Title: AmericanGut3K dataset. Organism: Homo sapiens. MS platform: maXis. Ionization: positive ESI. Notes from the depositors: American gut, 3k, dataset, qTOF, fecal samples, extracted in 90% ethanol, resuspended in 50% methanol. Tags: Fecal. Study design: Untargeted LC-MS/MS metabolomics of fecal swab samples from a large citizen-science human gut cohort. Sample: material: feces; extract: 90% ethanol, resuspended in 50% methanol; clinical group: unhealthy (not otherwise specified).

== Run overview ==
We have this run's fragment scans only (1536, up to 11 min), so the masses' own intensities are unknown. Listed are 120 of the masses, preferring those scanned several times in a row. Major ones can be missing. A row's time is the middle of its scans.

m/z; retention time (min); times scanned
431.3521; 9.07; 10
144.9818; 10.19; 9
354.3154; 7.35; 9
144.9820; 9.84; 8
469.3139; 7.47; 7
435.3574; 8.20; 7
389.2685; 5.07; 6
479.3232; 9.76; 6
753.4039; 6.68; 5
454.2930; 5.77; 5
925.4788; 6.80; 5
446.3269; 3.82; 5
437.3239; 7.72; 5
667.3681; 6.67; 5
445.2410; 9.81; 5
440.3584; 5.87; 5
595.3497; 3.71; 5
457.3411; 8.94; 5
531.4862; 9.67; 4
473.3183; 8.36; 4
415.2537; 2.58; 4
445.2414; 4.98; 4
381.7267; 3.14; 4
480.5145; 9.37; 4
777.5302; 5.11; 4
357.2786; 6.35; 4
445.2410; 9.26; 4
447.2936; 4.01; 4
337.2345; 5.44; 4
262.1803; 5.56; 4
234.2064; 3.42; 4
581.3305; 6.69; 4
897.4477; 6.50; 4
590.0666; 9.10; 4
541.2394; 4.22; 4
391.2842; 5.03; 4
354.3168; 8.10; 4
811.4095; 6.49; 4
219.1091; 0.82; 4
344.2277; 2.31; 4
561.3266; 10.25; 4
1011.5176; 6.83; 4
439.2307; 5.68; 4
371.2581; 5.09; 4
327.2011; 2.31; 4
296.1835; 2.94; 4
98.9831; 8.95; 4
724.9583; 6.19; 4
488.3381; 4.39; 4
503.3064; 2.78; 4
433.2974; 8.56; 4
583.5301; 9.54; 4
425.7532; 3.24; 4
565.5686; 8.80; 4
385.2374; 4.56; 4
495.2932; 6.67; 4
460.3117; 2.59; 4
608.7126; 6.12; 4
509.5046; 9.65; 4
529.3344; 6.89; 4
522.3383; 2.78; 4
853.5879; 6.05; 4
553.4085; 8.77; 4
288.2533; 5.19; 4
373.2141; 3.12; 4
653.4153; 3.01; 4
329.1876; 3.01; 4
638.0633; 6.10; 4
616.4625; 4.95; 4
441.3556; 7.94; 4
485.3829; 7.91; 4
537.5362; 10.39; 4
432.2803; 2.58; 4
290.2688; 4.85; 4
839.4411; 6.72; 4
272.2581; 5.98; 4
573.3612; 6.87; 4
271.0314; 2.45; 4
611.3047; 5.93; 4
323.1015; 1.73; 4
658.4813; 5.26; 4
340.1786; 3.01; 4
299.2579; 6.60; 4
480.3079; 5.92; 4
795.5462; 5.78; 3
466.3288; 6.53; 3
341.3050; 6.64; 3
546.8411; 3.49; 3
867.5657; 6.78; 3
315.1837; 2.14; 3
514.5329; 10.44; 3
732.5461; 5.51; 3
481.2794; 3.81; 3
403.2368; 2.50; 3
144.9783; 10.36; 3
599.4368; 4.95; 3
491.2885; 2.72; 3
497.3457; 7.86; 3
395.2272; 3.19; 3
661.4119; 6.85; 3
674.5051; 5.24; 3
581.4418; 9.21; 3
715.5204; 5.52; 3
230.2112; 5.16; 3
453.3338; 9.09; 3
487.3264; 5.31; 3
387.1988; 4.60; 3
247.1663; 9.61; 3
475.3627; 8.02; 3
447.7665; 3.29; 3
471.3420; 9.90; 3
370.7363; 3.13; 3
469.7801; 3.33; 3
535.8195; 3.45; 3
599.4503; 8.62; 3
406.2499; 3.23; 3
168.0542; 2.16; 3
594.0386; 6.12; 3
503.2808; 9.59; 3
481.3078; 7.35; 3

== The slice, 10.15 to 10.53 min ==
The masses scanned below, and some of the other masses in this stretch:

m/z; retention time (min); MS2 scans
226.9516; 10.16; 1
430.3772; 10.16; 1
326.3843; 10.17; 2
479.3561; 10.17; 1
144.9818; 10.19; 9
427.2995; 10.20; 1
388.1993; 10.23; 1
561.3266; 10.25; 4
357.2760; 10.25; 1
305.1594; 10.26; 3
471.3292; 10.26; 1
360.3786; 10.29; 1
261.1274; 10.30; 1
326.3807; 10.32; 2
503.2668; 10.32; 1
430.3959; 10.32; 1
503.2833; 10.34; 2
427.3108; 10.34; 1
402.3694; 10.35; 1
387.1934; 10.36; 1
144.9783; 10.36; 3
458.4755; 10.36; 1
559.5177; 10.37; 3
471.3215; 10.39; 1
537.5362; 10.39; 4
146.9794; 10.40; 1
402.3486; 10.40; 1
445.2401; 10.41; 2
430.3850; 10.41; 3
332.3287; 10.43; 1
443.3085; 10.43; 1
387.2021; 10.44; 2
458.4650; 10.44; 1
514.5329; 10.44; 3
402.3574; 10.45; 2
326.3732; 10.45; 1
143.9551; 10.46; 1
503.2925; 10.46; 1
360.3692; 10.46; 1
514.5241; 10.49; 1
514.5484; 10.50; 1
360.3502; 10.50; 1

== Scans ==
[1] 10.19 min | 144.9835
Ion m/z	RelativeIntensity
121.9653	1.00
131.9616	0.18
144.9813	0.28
Ion formula probably C5H2N2NaS+. This scan alone may not settle the call. Some main peaks are unassigned, so the spectrum may be mixed.

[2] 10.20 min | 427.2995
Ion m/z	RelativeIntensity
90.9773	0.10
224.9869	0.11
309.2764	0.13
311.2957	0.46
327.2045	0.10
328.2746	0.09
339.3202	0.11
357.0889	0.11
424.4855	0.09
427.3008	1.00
Ion formula probably C23H43N2O3S+. This scan alone may not settle the call.

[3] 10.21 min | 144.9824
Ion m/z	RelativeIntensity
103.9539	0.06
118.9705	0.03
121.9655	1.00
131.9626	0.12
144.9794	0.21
Likely inorganic or metal-containing ion. Estimated probability 0.80.

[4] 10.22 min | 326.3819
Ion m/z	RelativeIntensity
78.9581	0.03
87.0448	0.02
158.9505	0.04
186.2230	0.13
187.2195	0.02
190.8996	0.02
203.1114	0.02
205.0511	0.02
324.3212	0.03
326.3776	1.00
Fragments with one fitting formula: 87.0448 C4H7O2+. No formula scored well. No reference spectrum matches.

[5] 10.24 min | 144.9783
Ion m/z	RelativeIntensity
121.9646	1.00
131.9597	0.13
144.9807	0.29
Likely inorganic or metal-containing ion. This scan alone may not settle the call. Estimated probability 0.57.

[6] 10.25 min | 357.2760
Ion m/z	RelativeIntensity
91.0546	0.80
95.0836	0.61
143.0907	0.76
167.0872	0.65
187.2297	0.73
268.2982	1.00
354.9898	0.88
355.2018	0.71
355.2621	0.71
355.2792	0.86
Ion formula probably C24H37O2+. This scan alone may not settle the call.

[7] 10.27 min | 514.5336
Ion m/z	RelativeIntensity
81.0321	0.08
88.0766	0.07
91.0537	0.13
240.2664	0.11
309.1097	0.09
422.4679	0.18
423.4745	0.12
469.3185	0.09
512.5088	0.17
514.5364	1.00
Ion formula probably C36H68N+.

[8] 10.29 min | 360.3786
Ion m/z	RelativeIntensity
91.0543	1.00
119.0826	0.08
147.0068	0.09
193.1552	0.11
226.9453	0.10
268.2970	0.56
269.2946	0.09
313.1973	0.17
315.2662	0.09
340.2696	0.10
Fragments with one fitting formula: 91.0543 C7H7+. No formula scored well. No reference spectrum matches.

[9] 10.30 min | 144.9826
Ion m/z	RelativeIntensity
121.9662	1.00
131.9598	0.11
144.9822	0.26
Likely inorganic or metal-containing ion. Estimated probability 0.80.

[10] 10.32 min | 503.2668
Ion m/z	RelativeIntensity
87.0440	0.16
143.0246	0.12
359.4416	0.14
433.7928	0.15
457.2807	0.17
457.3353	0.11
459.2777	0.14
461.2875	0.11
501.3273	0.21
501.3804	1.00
Neutral losses: CO2 to 459.2777. Fragments with one fitting formula: 87.0440 C4H7O2+. No formula scored well. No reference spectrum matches.

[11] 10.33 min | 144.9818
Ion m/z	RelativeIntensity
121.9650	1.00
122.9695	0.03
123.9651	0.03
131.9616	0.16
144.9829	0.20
Likely inorganic or metal-containing ion. Estimated probability 0.80.

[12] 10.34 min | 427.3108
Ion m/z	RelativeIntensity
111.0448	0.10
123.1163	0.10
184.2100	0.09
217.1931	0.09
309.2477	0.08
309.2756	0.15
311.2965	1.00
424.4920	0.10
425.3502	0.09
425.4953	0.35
Fragments with one fitting formula: 123.1163 C9H15+, 111.0448 C6H7O2+. No formula scored well. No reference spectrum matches.

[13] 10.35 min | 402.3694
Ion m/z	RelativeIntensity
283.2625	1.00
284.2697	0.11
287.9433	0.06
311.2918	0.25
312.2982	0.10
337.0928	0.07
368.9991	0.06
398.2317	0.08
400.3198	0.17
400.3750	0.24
Ranked ion formulas (unconfirmed): C22H48N3O3+ 0.14. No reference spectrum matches.

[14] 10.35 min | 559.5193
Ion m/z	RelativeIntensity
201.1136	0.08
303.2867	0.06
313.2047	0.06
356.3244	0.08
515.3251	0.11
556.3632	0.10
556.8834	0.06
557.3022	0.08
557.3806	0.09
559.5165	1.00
Ion formula probably C34H68N2NaO2+. Another ion of the same compound would help confirm this.

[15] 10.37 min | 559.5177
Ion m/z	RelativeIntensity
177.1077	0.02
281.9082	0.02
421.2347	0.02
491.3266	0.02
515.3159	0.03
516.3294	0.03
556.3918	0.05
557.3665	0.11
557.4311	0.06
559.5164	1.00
Ion formula probably C34H68N2NaO2+. Another ion of the same compound would help confirm this.

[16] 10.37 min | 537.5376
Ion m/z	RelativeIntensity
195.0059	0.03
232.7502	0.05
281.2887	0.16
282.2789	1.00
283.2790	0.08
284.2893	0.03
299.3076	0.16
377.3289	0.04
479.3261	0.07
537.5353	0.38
[M+H]+ of C34H68N2O2; a weak lead is N-[2-(hexadecanoylamino)ethyl]hexadecanamide, CCCCCCCCCCCCCCCC(=O)NCCNC(=O)CCCCCCCCCCCCCCC or something close to it. Estimated probability 0.69. Class: Fatty Acyls.
Annotated peaks:
- 282.2789 C18H36NO+
- 537.5353 C34H69N2O2+ precursor

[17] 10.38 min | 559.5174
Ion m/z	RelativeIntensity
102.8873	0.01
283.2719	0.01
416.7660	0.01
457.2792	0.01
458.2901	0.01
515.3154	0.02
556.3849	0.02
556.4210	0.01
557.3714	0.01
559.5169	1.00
Comes out with scan 16, and together they fit one molecule, C34H68N2O2, as [M+H]+ there and [M+Na]+ here. So this ion is probably C34H68N2NaO2+.

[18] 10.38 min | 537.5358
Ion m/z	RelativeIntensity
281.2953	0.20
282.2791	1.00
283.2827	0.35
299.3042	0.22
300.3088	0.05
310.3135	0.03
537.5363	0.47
C34H69N2O2+; most likely C34H68N2O2 as [M+H]+. No structure assigned. This scan alone may not settle the call. Estimated probability 0.93.
Possible structures for C34H68N2O2 [M+H]+ (probability):
- N-[2-(hexadecanoylamino)ethyl]hexadecanamide, CCCCCCCCCCCCCCCC(=O)NCCNC(=O)CCCCCCCCCCCCCCC, p=45%
- not listed, p=55%
Annotated peaks:
- 281.2953 C18H37N2+
- 282.2791 C18H36NO+
- 299.3042 C18H39N2O+
- 537.5363 C34H69N2O2+ precursor

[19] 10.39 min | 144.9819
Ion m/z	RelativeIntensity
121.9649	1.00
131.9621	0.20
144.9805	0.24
Likely inorganic or metal-containing ion. Estimated probability 0.80.

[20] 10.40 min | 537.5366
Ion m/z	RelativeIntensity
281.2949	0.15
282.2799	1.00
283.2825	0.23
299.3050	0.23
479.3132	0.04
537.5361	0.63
[M+H]+ of C34H68N2O2; a weak lead is N-[2-(hexadecanoylamino)ethyl]hexadecanamide, CCCCCCCCCCCCCCCC(=O)NCCNC(=O)CCCCCCCCCCCCCCC or something close to it. Estimated probability 0.68.
Annotated peaks:
- 281.2949 C18H37N2+
- 282.2799 C18H36NO+
- 299.3050 C18H39N2O+
- 537.5361 C34H69N2O2+ precursor

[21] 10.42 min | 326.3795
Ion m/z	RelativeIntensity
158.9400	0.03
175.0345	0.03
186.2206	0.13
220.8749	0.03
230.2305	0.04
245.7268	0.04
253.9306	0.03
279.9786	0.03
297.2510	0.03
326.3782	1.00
[M]+ of C22H48N; a weak lead is Didecyl-dimethylammonium, CCCCCCCCCC[N+](C)(C)CCCCCCCCCC or something close to it.

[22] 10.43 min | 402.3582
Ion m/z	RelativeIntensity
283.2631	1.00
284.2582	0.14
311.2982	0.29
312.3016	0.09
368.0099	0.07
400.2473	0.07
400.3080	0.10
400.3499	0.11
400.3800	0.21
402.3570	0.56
Ion formula probably C23H48NO4+. Estimated probability 0.60.
Annotated peaks:
- 283.2631 C18H35O2+
- 284.2582 C17H34NO2+
- 402.3570 C23H48NO4+ precursor

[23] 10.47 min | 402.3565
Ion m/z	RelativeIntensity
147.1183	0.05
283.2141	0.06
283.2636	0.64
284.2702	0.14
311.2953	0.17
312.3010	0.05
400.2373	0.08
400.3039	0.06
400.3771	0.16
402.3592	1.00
Ranked ion formulas (unconfirmed): C23H48NO4+ 0.35. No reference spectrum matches.

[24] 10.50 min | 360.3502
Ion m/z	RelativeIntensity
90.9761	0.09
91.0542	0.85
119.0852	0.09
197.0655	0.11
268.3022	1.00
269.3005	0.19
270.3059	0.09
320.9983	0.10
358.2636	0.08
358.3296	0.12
Fragments with one fitting formula: 119.0852 C9H11+, 91.0542 C7H7+. No formula scored well. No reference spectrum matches.

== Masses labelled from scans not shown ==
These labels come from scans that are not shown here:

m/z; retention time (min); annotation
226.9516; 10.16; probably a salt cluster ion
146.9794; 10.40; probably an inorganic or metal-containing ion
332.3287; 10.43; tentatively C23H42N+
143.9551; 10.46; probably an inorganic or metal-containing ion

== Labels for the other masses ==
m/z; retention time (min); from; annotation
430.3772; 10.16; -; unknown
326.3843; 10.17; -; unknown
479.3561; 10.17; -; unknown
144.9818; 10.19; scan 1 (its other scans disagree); tentatively C5H2N2NaS+ (the spectrum may be mixed)
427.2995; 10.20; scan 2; tentatively C23H43N2O3S+
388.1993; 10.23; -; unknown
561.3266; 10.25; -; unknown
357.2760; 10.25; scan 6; tentatively C24H37O2+
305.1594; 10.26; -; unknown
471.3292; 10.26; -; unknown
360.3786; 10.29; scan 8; unknown
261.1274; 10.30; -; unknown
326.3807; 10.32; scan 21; tentatively Didecyl-dimethylammonium or an isomer, C22H48N [M]+, usually a lab contaminant
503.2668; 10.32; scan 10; unknown
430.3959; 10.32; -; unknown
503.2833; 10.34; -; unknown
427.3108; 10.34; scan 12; unknown
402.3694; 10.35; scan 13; unknown
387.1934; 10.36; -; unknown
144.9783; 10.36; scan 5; probably an inorganic or metal-containing ion
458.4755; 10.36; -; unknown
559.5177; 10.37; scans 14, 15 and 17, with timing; probably [M+Na]+ of the molecule that gives 537.5362 (tentatively N-[2-(hexadecanoylamino)ethyl]hexadecanamide or an isomer), usually a lab contaminant
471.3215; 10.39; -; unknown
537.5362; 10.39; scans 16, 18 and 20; tentatively N-[2-(hexadecanoylamino)ethyl]hexadecanamide or an isomer, C34H68N2O2 [M+H]+, usually a lab contaminant
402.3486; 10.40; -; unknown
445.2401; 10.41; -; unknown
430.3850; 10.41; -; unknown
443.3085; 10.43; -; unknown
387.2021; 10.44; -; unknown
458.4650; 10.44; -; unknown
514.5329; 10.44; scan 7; tentatively C36H68N+
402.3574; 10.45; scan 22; tentatively C23H48NO4+
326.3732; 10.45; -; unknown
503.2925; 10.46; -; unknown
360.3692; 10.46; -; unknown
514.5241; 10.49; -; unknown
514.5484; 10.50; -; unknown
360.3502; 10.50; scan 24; unknown

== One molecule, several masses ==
- At 10.39 min, 2 masses probably come from one molecule, tentatively N-[2-(hexadecanoylamino)ethyl]hexadecanamide or an isomer (C34H68N2O2), usually a lab contaminant: 537.5362 [M+H]+ and 559.5177 [M+Na]+.